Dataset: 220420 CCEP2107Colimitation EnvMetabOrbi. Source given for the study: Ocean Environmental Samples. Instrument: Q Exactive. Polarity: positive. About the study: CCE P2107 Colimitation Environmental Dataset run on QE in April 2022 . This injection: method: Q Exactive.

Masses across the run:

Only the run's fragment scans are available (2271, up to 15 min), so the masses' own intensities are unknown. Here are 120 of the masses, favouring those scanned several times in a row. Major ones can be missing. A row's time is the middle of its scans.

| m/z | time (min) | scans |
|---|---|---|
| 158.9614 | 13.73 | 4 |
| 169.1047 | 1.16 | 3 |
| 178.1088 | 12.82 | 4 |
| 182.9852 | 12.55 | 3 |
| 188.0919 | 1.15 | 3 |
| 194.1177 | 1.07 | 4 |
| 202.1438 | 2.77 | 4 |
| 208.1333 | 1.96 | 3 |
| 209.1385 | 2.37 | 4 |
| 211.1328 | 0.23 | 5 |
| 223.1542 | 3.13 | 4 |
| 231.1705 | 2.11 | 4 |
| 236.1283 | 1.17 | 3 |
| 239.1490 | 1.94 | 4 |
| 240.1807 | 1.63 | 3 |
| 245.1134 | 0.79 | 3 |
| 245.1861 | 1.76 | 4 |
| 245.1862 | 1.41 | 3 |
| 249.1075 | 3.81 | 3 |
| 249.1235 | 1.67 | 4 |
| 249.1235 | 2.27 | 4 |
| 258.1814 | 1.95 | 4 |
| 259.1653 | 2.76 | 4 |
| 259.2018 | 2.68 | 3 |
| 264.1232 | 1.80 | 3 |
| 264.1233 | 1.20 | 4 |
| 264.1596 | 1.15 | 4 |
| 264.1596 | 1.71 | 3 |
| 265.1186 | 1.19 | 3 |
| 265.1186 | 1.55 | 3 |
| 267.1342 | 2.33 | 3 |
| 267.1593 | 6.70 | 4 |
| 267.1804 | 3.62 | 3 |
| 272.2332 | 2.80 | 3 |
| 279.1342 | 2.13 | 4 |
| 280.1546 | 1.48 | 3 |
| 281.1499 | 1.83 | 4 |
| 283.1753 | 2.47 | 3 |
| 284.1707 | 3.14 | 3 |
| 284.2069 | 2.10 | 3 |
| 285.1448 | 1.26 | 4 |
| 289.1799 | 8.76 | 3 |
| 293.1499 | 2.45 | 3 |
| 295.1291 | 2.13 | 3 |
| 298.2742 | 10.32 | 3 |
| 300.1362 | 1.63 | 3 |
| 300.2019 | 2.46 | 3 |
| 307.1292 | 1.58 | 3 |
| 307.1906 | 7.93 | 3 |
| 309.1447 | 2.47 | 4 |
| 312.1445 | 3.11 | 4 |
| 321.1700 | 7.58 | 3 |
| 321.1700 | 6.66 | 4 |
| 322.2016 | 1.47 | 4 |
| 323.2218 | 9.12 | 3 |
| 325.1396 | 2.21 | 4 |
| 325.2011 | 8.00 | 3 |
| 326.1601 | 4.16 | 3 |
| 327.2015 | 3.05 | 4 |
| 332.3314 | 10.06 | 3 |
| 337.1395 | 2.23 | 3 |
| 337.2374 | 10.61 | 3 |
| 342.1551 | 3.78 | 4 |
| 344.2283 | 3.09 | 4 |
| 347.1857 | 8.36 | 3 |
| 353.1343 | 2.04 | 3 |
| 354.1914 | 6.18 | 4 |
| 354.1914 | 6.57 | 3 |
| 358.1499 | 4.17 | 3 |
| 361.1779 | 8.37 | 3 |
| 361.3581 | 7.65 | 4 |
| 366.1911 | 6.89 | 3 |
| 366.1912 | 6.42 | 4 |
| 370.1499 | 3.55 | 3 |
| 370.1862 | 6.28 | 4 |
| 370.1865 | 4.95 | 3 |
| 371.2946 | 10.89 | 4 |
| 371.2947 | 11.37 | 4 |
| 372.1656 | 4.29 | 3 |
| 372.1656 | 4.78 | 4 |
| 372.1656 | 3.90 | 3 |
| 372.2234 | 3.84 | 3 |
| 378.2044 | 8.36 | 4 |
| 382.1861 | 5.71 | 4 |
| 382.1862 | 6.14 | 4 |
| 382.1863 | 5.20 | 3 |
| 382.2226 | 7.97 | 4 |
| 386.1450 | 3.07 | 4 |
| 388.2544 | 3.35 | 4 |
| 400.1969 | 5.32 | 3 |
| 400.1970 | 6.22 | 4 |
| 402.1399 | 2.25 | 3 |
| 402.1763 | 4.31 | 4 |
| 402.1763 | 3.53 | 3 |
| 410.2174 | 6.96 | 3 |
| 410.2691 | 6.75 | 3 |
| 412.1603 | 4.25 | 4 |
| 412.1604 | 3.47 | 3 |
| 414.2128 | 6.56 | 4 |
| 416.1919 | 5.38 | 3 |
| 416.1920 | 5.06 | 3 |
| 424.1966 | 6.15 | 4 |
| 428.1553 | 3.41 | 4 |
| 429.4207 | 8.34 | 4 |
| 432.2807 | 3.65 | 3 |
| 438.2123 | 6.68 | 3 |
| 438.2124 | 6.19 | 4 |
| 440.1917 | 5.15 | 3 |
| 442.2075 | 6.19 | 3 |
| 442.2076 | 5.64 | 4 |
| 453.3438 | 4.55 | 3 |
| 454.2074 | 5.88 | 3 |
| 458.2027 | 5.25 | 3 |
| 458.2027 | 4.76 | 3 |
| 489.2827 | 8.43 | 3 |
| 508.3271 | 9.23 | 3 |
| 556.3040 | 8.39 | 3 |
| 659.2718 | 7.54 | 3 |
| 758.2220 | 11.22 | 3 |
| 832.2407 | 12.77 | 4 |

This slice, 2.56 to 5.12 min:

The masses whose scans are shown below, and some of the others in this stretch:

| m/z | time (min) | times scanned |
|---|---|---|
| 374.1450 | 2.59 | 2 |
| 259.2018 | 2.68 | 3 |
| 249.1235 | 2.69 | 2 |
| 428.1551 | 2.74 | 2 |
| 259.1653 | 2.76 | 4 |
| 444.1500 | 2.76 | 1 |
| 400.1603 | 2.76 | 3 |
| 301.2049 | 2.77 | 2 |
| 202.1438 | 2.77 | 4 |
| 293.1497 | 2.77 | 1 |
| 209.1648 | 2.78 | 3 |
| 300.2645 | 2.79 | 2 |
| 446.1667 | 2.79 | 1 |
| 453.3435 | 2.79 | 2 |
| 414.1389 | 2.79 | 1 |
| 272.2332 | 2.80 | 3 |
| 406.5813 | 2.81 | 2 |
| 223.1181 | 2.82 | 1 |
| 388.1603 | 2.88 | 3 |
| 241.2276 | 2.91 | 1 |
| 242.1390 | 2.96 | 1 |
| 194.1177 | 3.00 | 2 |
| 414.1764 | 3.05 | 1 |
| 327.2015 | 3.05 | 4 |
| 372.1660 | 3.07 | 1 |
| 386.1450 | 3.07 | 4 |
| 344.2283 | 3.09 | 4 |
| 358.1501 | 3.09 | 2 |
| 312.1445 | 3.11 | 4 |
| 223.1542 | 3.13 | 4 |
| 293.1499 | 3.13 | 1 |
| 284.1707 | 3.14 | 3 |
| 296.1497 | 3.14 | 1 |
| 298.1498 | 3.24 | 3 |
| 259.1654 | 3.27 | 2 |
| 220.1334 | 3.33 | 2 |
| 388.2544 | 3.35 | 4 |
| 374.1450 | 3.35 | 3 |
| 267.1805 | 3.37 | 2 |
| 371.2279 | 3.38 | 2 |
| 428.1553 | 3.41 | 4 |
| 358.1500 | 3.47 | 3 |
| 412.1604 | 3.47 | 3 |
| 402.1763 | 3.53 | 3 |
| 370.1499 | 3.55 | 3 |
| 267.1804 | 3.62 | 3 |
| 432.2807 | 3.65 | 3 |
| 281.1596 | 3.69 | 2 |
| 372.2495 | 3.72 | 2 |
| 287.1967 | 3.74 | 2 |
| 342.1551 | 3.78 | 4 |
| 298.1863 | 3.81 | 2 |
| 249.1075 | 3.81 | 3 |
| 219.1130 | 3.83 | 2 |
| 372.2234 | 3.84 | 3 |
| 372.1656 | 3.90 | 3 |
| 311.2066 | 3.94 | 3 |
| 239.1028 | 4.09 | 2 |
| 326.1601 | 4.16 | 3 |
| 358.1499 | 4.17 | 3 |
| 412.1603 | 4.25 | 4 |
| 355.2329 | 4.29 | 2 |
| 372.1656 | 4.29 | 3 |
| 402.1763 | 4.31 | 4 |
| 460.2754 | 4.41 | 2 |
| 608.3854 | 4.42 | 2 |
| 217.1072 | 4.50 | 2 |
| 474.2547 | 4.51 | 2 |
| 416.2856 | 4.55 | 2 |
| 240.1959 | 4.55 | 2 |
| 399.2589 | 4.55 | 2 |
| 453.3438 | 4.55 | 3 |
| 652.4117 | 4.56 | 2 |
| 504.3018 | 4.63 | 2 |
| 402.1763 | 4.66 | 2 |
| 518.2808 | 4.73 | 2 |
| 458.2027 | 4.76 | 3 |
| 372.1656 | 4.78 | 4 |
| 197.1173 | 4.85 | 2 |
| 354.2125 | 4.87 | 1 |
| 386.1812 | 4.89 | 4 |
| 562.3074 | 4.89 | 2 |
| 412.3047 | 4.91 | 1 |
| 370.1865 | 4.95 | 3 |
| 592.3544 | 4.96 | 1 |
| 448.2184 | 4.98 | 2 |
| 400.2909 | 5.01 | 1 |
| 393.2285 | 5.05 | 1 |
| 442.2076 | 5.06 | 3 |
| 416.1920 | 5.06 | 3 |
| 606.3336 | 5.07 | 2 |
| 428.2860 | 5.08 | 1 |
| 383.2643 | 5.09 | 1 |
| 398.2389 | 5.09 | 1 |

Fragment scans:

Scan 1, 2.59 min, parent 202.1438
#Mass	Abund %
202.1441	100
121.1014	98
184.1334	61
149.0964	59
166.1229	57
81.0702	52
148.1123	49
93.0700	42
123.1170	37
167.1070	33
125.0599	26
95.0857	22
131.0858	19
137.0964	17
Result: Ion formula C10H20NO3+; adduct and structure open. (p = 1.00).
Peaks:
- 81.0702: C6H9+
- 93.0700: C7H9+
- 95.0857: C7H11+
- 121.1014: C9H13+
- 123.1170: C9H15+ (loss of CH5NO3)
- 125.0599: C7H9O2+
- 131.0858: C10H11+
- 137.0964: C9H13O+
- 148.1123: C10H14N+ (loss of 3 H2O)
- 149.0964: C10H13O+ (loss of 2 H2O + NH3)
- 166.1229: C10H16NO+ (loss of 2 H2O)
- 167.1070: C10H15O2+ (loss of H2O + NH3)
- 184.1334: C10H18NO2+ (loss of H2O)
- 202.1441: precursor

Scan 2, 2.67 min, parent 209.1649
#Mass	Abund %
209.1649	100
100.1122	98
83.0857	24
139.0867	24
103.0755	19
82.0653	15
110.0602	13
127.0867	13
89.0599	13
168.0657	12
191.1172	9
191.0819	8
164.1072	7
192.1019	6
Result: Ion formula C12H21N2O+; adduct and structure open. (p = 0.91).
Peaks:
- 82.0653: C5H8N+
- 83.0857: C6H11+
- 100.1122: C6H14N+
- 110.0602: C6H8NO+ (loss of C6H13N)
- 127.0867: C6H11N2O+ (loss of C6H10)
- 139.0867: C7H11N2O+ (loss of C5H10)
- 164.1072: C10H14NO+ (loss of C2H7N)
- 209.1649: precursor

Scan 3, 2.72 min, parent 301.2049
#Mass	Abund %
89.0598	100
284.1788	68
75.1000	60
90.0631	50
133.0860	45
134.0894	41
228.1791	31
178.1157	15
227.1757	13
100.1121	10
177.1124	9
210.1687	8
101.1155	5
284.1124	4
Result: Ion formula probably C12H30NO7+. What was isolated is the M+1 isotope of that ion.

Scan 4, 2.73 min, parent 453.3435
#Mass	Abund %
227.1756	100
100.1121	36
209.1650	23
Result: Ion formula C24H45N4O4+; adduct and structure open. (p = 0.91).
Peaks:
- 100.1121: C6H14N+
- 209.1650: C12H21N2O+
- 227.1756: C12H23N2O2+

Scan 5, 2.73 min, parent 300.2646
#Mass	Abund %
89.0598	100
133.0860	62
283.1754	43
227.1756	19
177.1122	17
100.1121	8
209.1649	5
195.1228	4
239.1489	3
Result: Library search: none. Formula: undetermined. By mass alone: 100.1121 C6H14N+, 89.0598 C4H9O2+.

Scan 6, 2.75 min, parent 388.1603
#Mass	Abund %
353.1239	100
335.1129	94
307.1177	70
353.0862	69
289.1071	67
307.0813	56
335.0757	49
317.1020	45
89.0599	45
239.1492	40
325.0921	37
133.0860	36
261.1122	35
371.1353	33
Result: Ion C17H26NO9+, likely [M+NH4]+ of C17H22O9; structure open. (p = 0.98).
Peaks:
- 89.0599: C4H9O2+
- 133.0860: C6H13O3+
- 261.1122: C15H17O4+
- 289.1071: C16H17O5+
- 307.0813: C15H15O7+
- 307.1177: C16H19O6+
- 317.1020: C17H17O6+
- 325.0921: C15H17O8+
- 335.1129: C17H19O7+ (loss of 2 H2O + NH3)
- 353.1239: C17H21O8+ (loss of H2O + NH3)

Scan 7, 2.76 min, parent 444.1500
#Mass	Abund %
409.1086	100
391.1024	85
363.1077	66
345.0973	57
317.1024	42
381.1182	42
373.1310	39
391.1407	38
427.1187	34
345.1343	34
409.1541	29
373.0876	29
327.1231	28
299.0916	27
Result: Ion C19H26NO11+, likely [M+NH4]+ of C19H22O11; structure open. (p = 0.97).
Peaks:
- 299.0916: C17H15O5+
- 317.1024: C17H17O6+
- 345.0973: C18H17O7+
- 363.1077: C18H19O8+
- 381.1182: C18H21O9+ (loss of CH5NO2)
- 391.1024: C19H19O9+ (loss of 2 H2O + NH3)

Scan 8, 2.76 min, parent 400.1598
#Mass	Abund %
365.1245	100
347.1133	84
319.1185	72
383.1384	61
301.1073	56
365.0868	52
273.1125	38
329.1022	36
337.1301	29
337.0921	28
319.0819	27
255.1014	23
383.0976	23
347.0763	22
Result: Ion C18H26NO9+, likely [M+NH4]+ of C18H22O9; structure open. (p = 0.99).
Peaks:
- 255.1014: C16H15O3+
- 273.1125: C16H17O4+
- 301.1073: C17H17O5+
- 319.0819: C16H15O7+
- 319.1185: C17H19O6+
- 329.1022: C18H17O6+
- 337.0921: C16H17O8+
- 347.1133: C18H19O7+ (loss of 2 H2O + NH3)
- 365.1245: C18H21O8+ (loss of H2O + NH3)

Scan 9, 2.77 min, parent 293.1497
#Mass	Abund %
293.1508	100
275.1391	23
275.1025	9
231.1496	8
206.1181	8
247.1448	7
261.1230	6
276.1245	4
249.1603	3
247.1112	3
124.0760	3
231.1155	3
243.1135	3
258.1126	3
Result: Ion formula C15H21N2O4+; adduct and structure open. (p = 0.99).
Chance of each structure for C15H20N2O4 [M+H]+:
- Epiderstatin, CC1CC(C)C(O)=NC1=CC(=O)CC1CC(=O)N=C(O)C1 0.06
- Bripiodionen, CC(C)C1OC(=C2C(=O)C(CC(N)=O)N=C2O)C=CC1C 0.05
- not listed 0.89
Peaks:
- 124.0760: C7H10NO+
- 206.1181: C12H16NO2+ (loss of C3H5NO2)
- 231.1496: C14H19N2O+ (loss of CH2O3)
- 243.1135: C14H15N2O2+
- 247.1448: C14H19N2O2+ (loss of CH2O2)
- 249.1603: C14H21N2O2+ (loss of CO2)
- 258.1126: C15H16NO3+ (loss of H2O + NH3)
- 261.1230: C14H17N2O3+ (loss of CH4O)
- 275.1391: C15H19N2O3+ (loss of H2O)
- 293.1508: precursor

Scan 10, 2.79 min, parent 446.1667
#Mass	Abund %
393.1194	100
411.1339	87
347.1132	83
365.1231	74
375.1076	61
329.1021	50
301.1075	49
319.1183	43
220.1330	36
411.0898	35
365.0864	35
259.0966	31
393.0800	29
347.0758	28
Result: Ion formula C19H28NO11+; adduct and structure open. (p = 0.99).
Peaks:
- 220.1330: C13H18NO2+
- 301.1075: C17H17O5+
- 319.1183: C17H19O6+
- 329.1021: C18H17O6+
- 347.0758: C17H15O8+
- 347.1132: C18H19O7+
- 365.0864: C17H17O9+
- 365.1231: C18H21O8+
- 375.1076: C19H19O8+
- 393.1194: C19H21O9+ (loss of 2 H2O + NH3)

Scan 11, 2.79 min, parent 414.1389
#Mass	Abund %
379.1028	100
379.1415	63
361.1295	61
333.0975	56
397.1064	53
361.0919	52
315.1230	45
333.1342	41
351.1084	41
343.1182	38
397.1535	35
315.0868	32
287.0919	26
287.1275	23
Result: Ion C18H24NO10+, likely [M+NH4]+ of C18H20O10; structure open. (p = 0.90).
Peaks:
- 287.0919: C16H15O5+
- 287.1275: C17H19O4+
- 315.0868: C17H15O6+
- 333.0975: C17H17O7+
- 351.1084: C17H19O8+ (loss of CH5NO2)
- 361.0919: C18H17O8+ (loss of 2 H2O + NH3)
- 379.1028: C18H19O9+ (loss of H2O + NH3)

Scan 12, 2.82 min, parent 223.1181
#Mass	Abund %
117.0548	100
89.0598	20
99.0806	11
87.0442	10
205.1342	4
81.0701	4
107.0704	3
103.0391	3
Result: Ion C9H19O6+, likely [M+H]+ of C9H18O6; structure open. (p = 0.98).
Peaks:
- 87.0442: C4H7O2+
- 89.0598: C4H9O2+
- 99.0806: C6H11O+
- 117.0548: C5H9O3+

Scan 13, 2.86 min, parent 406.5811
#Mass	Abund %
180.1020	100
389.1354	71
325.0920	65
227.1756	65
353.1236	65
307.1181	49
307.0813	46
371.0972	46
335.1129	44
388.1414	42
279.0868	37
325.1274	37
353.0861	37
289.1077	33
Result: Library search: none. Formula: undetermined.

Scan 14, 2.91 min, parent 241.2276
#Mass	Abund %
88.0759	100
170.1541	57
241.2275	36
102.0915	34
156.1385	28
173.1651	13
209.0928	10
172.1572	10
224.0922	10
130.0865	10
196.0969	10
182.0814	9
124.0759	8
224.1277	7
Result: Ion formula C14H29N2O+; adduct and structure open. A better scan would help confirm this. (p = 0.91).
Peaks:
- 88.0759: C4H10NO+
- 102.0915: C5H12NO+
- 124.0759: C7H10NO+
- 156.1385: C9H18NO+ (loss of C5H11N)
- 170.1541: C10H20NO+ (loss of C4H9N)
- 173.1651: C9H21N2O+ (loss of C5H8)
- 241.2275: precursor

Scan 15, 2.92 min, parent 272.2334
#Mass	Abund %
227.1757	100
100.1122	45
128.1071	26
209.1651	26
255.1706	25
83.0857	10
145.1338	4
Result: Ion formula probably C14H30N3O2+. The call may need more than this one scan. (p = 0.53).
Peaks:
- 83.0857: C6H11+
- 100.1122: C6H14N+
- 128.1071: C7H14NO+
- 145.1338: C7H17N2O+
- 209.1651: C12H21N2O+
- 227.1757: C12H23N2O2+ (loss of C2H7N)

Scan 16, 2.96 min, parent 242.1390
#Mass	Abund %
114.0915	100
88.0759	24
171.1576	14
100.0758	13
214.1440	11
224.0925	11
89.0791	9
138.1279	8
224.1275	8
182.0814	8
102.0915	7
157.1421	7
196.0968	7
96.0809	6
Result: Ion C12H20NO4+, likely [M+H]+ of C12H19NO4; structure open. (p = 0.83).
Peaks:
- 88.0759: C4H10NO+
- 96.0809: C6H10N+
- 100.0758: C5H10NO+
- 102.0915: C5H12NO+
- 114.0915: C6H12NO+
- 138.1279: C9H16N+
- 182.0814: C9H12NO3+ (loss of C3H8O)
- 196.0968: C10H14NO3+ (loss of C2H6O)
- 214.1440: C11H20NO3+ (loss of CO)
- 224.1275: C12H18NO3+ (loss of H2O)

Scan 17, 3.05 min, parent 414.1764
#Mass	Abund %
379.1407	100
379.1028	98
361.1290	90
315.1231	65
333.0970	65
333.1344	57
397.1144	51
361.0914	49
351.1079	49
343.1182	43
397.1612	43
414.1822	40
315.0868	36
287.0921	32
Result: Ion C19H28NO9+, likely [M+NH4]+ of C19H24O9; structure open. (p = 0.96).
Peaks:
- 287.0921: C16H15O5+
- 315.0868: C17H15O6+
- 315.1231: C18H19O5+
- 333.0970: C17H17O7+
- 333.1344: C18H21O6+
- 343.1182: C19H19O6+
- 351.1079: C17H19O8+
- 361.1290: C19H21O7+ (loss of 2 H2O + NH3)

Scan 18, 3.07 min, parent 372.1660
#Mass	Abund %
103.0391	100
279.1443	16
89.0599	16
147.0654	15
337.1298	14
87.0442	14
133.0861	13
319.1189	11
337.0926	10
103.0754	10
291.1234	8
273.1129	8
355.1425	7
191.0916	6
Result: Ion C17H26NO8+, likely [M+NH4]+ of C17H22O8; structure open. A better scan would help confirm this. (p = 0.73).
Peaks:
- 87.0442: C4H7O2+
- 89.0599: C4H9O2+
- 103.0391: C4H7O3+
- 103.0754: C5H11O2+
- 133.0861: C6H13O3+
- 147.0654: C6H11O4+
- 191.0916: C8H15O5+
- 273.1129: C16H17O4+
- 279.1443: C12H23O7+ (loss of C5H3NO)
- 291.1234: C16H19O5+
- 319.1189: C17H19O6+ (loss of 2 H2O + NH3)

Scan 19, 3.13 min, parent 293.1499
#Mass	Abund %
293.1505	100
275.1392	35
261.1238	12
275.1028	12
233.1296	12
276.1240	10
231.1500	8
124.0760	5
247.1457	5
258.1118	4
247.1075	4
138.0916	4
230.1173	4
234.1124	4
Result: Ion C15H21N2O4+, likely [M+H]+ of C15H20N2O4; structure open. (p = 0.72).
Chance of each structure for C15H20N2O4 [M+H]+:
- Epiderstatin, CC1CC(C)C(O)=NC1=CC(=O)CC1CC(=O)N=C(O)C1 0.07
- Bripiodionen, CC(C)C1OC(=C2C(=O)C(CC(N)=O)N=C2O)C=CC1C 0.06
- not listed 0.87
Peaks:
- 124.0760: C7H10NO+
- 138.0916: C8H12NO+
- 230.1173: C14H16NO2+ (loss of CH5NO2)
- 231.1500: C14H19N2O+ (loss of CH2O3)
- 233.1296: C13H17N2O2+ (loss of C2H4O2)
- 234.1124: C13H16NO3+ (loss of C2H5NO)
- 247.1075: C13H15N2O3+ (loss of C2H6O)
- 258.1118: C15H16NO3+ (loss of H2O + NH3)
- 261.1238: C14H17N2O3+ (loss of CH4O)
- 275.1392: C15H19N2O3+ (loss of H2O)
- 276.1240: C15H18NO4+ (loss of NH3)
- 293.1505: precursor

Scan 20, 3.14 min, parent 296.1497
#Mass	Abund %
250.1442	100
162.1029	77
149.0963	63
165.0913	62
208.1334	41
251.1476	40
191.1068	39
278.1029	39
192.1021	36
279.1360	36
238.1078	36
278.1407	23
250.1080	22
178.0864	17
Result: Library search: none. Formula: undetermined. Mass differences fit CH2O2 to 250.1442, C2H6O to 250.1080. By mass alone: 165.0913 C10H13O2+, 162.1029 C9H12N3+, 149.0963 C10H13O+.

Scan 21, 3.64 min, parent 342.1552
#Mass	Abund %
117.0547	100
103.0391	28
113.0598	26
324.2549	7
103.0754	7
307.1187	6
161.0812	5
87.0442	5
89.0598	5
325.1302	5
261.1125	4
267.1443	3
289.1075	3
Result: Ion C16H24NO7+, likely [M+NH4]+ of C16H20O7; structure open. (p = 0.90).
Peaks:
- 87.0442: C4H7O2+
- 89.0598: C4H9O2+
- 103.0391: C4H7O3+
- 103.0754: C5H11O2+
- 113.0598: C6H9O2+
- 117.0547: C5H9O3+
- 161.0812: C7H13O4+
- 307.1187: C16H19O6+ (loss of H2O + NH3)

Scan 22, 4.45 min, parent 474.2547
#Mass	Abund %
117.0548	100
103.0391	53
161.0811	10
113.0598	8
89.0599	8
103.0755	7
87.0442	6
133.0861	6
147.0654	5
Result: [M+NH4]+ of C19H36O12, probably COC(=O)COCCOCCOCCOCCOCCOCCOCCOCC(=O)O. (p = 0.72).
Chance of each structure for C19H36O12 [M+NH4]+:
- COC(=O)COCCOCCOCCOCCOCCOCCOCCOCC(=O)O 0.72
- not listed 0.28
Peaks:
- 87.0442: C4H7O2+
- 89.0599: C4H9O2+
- 103.0391: C4H7O3+
- 103.0755: C5H11O2+
- 113.0598: C6H9O2+
- 117.0548: C5H9O3+
- 133.0861: C6H13O3+
- 147.0654: C6H11O4+
- 161.0811: C7H13O4+

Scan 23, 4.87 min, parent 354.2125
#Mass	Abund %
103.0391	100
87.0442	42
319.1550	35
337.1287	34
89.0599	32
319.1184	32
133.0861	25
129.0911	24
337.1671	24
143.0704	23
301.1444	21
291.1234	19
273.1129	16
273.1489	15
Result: Ion formula probably C15H32NO8+. (p = 0.56).
Peaks:
- 87.0442: C4H7O2+
- 89.0599: C4H9O2+
- 103.0391: C4H7O3+
- 129.0911: C7H13O2+
- 133.0861: C6H13O3+
- 143.0704: C7H11O3+

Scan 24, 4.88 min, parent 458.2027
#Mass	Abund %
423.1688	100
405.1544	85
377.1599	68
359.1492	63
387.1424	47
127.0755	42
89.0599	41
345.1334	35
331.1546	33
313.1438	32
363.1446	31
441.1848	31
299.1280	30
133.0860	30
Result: Ion formula C21H32NO10+; adduct and structure open. (p = 1.00).
Peaks:
- 89.0599: C4H9O2+
- 127.0755: C7H11O2+
- 133.0860: C6H13O3+
- 299.1280: C18H19O4+
- 313.1438: C19H21O4+
- 331.1546: C19H23O5+
- 345.1334: C19H21O6+
- 359.1492: C20H23O6+
- 363.1446: C19H23O7+
- 377.1599: C20H25O7+
- 405.1544: C21H25O8+ (loss of 2 H2O + NH3)

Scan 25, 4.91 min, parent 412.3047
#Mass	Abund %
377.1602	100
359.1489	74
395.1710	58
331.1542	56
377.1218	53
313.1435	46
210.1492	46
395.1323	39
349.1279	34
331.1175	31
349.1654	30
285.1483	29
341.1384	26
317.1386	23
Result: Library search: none. Formula: undetermined.

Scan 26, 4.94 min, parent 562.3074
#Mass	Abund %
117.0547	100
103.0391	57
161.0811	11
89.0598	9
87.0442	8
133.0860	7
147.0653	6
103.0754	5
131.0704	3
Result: Tentatively COC(=O)COCCOCCOCCOCCOCCOCCOCCOCCOCCOCC(=O)O (C23H44O14, [M+NH4]+). (p = 0.63). Class: Carboxylic acids and derivatives.
Chance of each structure for C23H44O14 [M+NH4]+:
- COC(=O)COCCOCCOCCOCCOCCOCCOCCOCCOCCOCC(=O)O 0.63
- not listed 0.37
Peaks:
- 87.0442: C4H7O2+
- 89.0598: C4H9O2+
- 103.0391: C4H7O3+
- 103.0754: C5H11O2+
- 117.0547: C5H9O3+
- 133.0860: C6H13O3+
- 147.0653: C6H11O4+
- 161.0811: C7H13O4+

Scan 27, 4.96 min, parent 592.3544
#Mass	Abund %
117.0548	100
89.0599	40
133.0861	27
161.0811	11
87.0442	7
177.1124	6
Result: [M+NH4]+ of C25H50O14, probably COC(=O)COCCOCCOCCOCCOCCOCCOCCOCCOCCOCCOCCO. (p = 0.74). Class: Carboxylic acids and derivatives.
Chance of each structure for C25H50O14 [M+NH4]+:
- COC(=O)COCCOCCOCCOCCOCCOCCOCCOCCOCCOCCOCCO 0.74
- not listed 0.26
Peaks:
- 87.0442: C4H7O2+
- 89.0599: C4H9O2+
- 117.0548: C5H9O3+
- 133.0861: C6H13O3+
- 161.0811: C7H13O4+
- 177.1124: C8H17O4+

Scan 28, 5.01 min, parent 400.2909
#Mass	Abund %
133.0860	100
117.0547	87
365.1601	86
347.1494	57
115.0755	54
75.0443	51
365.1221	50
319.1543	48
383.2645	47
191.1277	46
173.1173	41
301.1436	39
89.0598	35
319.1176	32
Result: Ion formula C18H42NO8+; adduct and structure open. A better scan would help confirm this. Some main peaks are unassigned, so the spectrum may be mixed.

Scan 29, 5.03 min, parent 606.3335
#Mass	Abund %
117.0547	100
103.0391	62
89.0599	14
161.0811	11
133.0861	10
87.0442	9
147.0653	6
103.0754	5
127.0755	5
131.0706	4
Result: [M+NH4]+ of C25H48O15, probably COC(=O)COCCOCCOCCOCCOCCOCCOCCOCCOCCOCCOCC(=O)O. (p = 0.71). Class: Carboxylic acids and derivatives.
Chance of each structure for C25H48O15 [M+NH4]+:
- COC(=O)COCCOCCOCCOCCOCCOCCOCCOCCOCCOCCOCC(=O)O 0.71
- not listed 0.29
Peaks:
- 87.0442: C4H7O2+
- 89.0599: C4H9O2+
- 103.0391: C4H7O3+
- 103.0754: C5H11O2+
- 117.0547: C5H9O3+
- 127.0755: C7H11O2+
- 133.0861: C6H13O3+
- 147.0653: C6H11O4+
- 161.0811: C7H13O4+

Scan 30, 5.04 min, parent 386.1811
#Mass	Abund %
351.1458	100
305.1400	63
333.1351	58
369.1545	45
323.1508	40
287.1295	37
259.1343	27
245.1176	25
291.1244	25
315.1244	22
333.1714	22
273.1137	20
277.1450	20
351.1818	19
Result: Ion C18H28NO8+, likely [M+NH4]+ of C18H24O8; structure open.

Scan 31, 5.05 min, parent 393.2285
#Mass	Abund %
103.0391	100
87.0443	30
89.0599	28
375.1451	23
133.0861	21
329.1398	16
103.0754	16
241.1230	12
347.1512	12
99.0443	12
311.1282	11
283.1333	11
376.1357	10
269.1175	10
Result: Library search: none. Formula: undetermined. By mass alone: 133.0861 C6H13O3+, 103.0754 C5H11O2+, 103.0391 C4H7O3+, 99.0443 C5H7O2+, 89.0599 C4H9O2+, 87.0443 C4H7O2+.

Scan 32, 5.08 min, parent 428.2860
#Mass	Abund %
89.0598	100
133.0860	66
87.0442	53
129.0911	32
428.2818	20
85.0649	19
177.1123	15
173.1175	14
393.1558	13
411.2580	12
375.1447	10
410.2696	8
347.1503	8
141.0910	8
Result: Tentatively C=CCOCCOCCOCCOCCOCCOCCOCCOCCO (C19H38O9, [M+NH4]+). (p = 0.59). Class: Organooxygen compounds.
Chance of each structure for C19H38O9 [M+NH4]+:
- C=CCOCCOCCOCCOCCOCCOCCOCCOCCO 0.59
- C=C(C)OCCOCCOCCOCCOCCOCCOCCOCCO 0.05
- not listed 0.36
Peaks:
- 85.0649: C5H9O+
- 87.0442: C4H7O2+
- 89.0598: C4H9O2+
- 129.0911: C7H13O2+
- 133.0860: C6H13O3+
- 141.0910: C8H13O2+
- 173.1175: C9H17O3+
- 177.1123: C8H17O4+
- 428.2818: precursor

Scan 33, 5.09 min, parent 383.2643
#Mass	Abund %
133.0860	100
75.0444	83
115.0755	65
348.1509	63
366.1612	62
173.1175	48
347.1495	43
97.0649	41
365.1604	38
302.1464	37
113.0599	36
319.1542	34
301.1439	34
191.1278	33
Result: Ion C18H39O8+, likely [M+H]+ of C18H38O8; structure open. (p = 0.88).
Peaks:
- 75.0444: C3H7O2+
- 97.0649: C6H9O+
- 113.0599: C6H9O2+
- 115.0755: C6H11O2+
- 133.0860: C6H13O3+
- 173.1175: C9H17O3+
- 191.1278: C9H19O4+

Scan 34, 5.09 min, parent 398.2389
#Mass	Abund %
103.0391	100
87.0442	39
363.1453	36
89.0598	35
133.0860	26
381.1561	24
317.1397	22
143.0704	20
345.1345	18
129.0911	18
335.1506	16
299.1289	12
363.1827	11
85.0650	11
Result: Tentatively C=CCOCCOCCOCCOCCOCCOCCOCC(=O)O or a related isomer (C17H32O9, [M+NH4]+). (p = 0.52).
Chance of each structure for C17H32O9 [M+NH4]+:
- C=CCOCCOCCOCCOCCOCCOCCOCC(=O)O 0.37
- not listed 0.63
Peaks:
- 85.0650: C5H9O+
- 87.0442: C4H7O2+
- 89.0598: C4H9O2+
- 103.0391: C4H7O3+
- 129.0911: C7H13O2+
- 133.0860: C6H13O3+
- 143.0704: C7H11O3+

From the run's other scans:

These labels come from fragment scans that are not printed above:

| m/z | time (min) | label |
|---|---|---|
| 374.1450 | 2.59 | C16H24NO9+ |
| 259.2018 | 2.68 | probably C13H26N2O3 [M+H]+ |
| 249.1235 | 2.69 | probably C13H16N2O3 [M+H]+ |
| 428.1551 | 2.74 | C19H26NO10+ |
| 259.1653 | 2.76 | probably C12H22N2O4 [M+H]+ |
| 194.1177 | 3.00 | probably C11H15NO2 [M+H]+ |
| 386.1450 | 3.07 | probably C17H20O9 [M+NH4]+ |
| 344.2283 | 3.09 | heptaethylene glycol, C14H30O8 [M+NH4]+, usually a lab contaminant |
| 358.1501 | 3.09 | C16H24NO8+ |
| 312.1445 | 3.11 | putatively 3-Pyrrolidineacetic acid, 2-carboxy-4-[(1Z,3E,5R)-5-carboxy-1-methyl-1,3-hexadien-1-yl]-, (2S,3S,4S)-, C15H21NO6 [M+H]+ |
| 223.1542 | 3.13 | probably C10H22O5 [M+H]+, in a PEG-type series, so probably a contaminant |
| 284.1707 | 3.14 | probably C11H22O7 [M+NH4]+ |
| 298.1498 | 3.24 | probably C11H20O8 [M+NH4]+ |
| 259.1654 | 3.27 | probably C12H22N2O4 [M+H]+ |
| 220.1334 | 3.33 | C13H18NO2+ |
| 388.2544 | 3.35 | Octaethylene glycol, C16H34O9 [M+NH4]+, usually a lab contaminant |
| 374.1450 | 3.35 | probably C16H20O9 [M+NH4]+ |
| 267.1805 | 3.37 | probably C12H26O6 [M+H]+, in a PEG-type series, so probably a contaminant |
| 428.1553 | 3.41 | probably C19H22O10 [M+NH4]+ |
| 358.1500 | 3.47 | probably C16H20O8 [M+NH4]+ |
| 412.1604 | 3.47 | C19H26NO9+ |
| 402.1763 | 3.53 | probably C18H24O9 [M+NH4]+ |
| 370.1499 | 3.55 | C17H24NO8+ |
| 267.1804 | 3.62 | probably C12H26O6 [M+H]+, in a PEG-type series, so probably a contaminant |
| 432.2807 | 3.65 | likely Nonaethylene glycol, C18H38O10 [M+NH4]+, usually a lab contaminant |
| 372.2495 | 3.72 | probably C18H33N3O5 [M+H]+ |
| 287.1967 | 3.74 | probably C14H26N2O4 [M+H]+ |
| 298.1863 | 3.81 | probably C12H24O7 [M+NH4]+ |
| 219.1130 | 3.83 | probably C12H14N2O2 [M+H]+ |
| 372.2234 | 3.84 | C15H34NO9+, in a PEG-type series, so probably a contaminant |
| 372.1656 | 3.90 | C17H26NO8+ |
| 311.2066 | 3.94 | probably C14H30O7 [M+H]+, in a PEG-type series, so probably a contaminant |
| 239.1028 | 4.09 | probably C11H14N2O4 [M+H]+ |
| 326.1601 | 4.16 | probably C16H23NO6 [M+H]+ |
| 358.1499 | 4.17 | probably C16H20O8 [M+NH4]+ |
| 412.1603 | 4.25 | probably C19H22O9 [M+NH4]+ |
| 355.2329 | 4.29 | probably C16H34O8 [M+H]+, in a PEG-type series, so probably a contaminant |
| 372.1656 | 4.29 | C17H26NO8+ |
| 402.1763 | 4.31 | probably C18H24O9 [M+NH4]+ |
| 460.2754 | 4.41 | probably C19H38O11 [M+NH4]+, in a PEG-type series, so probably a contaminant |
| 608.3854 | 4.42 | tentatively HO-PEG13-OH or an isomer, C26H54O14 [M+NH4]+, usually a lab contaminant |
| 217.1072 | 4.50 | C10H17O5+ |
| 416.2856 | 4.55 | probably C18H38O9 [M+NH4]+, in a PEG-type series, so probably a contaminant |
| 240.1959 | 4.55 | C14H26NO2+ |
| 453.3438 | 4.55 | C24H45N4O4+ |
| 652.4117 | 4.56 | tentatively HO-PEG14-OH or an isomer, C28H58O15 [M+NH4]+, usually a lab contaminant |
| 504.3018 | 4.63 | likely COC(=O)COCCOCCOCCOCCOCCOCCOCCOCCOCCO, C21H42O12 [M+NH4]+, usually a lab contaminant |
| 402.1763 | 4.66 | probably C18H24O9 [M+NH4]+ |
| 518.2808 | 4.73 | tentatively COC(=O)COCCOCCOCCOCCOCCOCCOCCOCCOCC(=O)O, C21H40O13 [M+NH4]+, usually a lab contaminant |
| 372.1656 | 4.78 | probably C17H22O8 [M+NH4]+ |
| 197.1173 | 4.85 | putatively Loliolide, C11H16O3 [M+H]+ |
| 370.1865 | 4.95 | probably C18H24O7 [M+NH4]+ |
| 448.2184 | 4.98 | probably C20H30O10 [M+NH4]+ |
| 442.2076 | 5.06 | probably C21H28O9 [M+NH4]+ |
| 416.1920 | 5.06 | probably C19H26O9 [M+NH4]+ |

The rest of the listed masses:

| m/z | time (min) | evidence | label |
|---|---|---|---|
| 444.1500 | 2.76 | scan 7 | probably C19H22O11 [M+NH4]+ |
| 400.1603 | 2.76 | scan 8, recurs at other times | probably C18H22O9 [M+NH4]+ (perhaps background, or a peak's tail) |
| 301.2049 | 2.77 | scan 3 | perhaps an isotope peak of C12H30NO7+ |
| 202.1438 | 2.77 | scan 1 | C10H20NO3+ |
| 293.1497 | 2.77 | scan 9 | C15H21N2O4+ |
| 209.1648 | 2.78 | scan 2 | C12H21N2O+ |
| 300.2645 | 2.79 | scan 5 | unknown |
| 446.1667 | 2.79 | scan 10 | C19H28NO11+ |
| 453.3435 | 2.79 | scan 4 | C24H45N4O4+ |
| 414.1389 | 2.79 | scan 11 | probably C18H20O10 [M+NH4]+ |
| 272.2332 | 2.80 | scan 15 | tentatively C14H30N3O2+ |
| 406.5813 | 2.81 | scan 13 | unknown |
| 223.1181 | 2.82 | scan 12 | probably C9H18O6 [M+H]+ |
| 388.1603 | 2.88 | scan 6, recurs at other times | probably C17H22O9 [M+NH4]+ (perhaps background, or a peak's tail) |
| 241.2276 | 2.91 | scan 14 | probably C14H29N2O+ |
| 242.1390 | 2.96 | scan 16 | probably C12H19NO4 [M+H]+ |
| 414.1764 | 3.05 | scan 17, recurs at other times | probably C19H24O9 [M+NH4]+ (perhaps background, or a peak's tail) |
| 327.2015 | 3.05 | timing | probably [M+H]+ of the molecule that gives 344.2283 (heptaethylene glycol), usually a lab contaminant |
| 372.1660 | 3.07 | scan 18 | probably C17H22O8 [M+NH4]+ |
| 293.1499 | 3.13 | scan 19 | probably C15H20N2O4 [M+H]+ |
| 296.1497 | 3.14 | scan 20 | unknown |
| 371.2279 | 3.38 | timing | probably [M+H]+ of the molecule that gives 388.2544 (Octaethylene glycol), usually a lab contaminant |
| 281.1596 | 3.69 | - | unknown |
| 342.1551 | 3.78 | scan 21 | probably C16H20O7 [M+NH4]+ |
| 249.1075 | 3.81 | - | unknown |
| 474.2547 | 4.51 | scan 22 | likely COC(=O)COCCOCCOCCOCCOCCOCCOCCOCC(=O)O, C19H36O12 [M+NH4]+, usually a lab contaminant |
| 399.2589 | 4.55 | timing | probably [M+H]+ of the molecule that gives 416.2856 (C18H38O9), in a PEG-type series, so probably a contaminant |
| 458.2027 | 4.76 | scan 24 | C21H32NO10+ |
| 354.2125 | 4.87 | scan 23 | tentatively C15H32NO8+ |
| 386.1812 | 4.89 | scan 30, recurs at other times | probably C18H24O8 [M+NH4]+ (perhaps background, or a peak's tail) |
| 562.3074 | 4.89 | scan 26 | tentatively COC(=O)COCCOCCOCCOCCOCCOCCOCCOCCOCCOCC(=O)O, C23H44O14 [M+NH4]+, usually a lab contaminant |
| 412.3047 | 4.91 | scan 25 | unknown |
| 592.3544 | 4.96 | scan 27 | likely COC(=O)COCCOCCOCCOCCOCCOCCOCCOCCOCCOCCOCCO, C25H50O14 [M+NH4]+, usually a lab contaminant |
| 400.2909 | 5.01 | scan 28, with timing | probably [M+NH4]+ of the molecule that gives 383.2643 (C18H38O8) |
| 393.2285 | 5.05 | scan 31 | unknown |
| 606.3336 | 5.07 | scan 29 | likely COC(=O)COCCOCCOCCOCCOCCOCCOCCOCCOCCOCCOCC(=O)O, C25H48O15 [M+NH4]+, usually a lab contaminant |
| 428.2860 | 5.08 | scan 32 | tentatively C=CCOCCOCCOCCOCCOCCOCCOCCOCCO, C19H38O9 [M+NH4]+, usually a lab contaminant |
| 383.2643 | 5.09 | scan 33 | probably C18H38O8 [M+H]+ |
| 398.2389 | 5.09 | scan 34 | tentatively C=CCOCCOCCOCCOCCOCCOCCOCC(=O)O or an isomer, C17H32O9 [M+NH4]+, usually a lab contaminant |

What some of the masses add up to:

- At 3.09 min, 2 masses probably come from one molecule, heptaethylene glycol (C14H30O8), usually a lab contaminant: 344.2283 [M+NH4]+ and 327.2015 [M+H]+.
- At 3.35 min, 2 masses probably come from one molecule, Octaethylene glycol (C16H34O9), usually a lab contaminant: 388.2544 [M+NH4]+ and 371.2279 [M+H]+.
- At 4.55 min, 2 masses probably come from one molecule, C18H38O9, in a PEG-type series, so probably a contaminant: 416.2856 [M+NH4]+ and 399.2589 [M+H]+.
- At 5.09 min, 2 masses probably come from one molecule, C18H38O8: 383.2643 [M+H]+ and 400.2909 [M+NH4]+.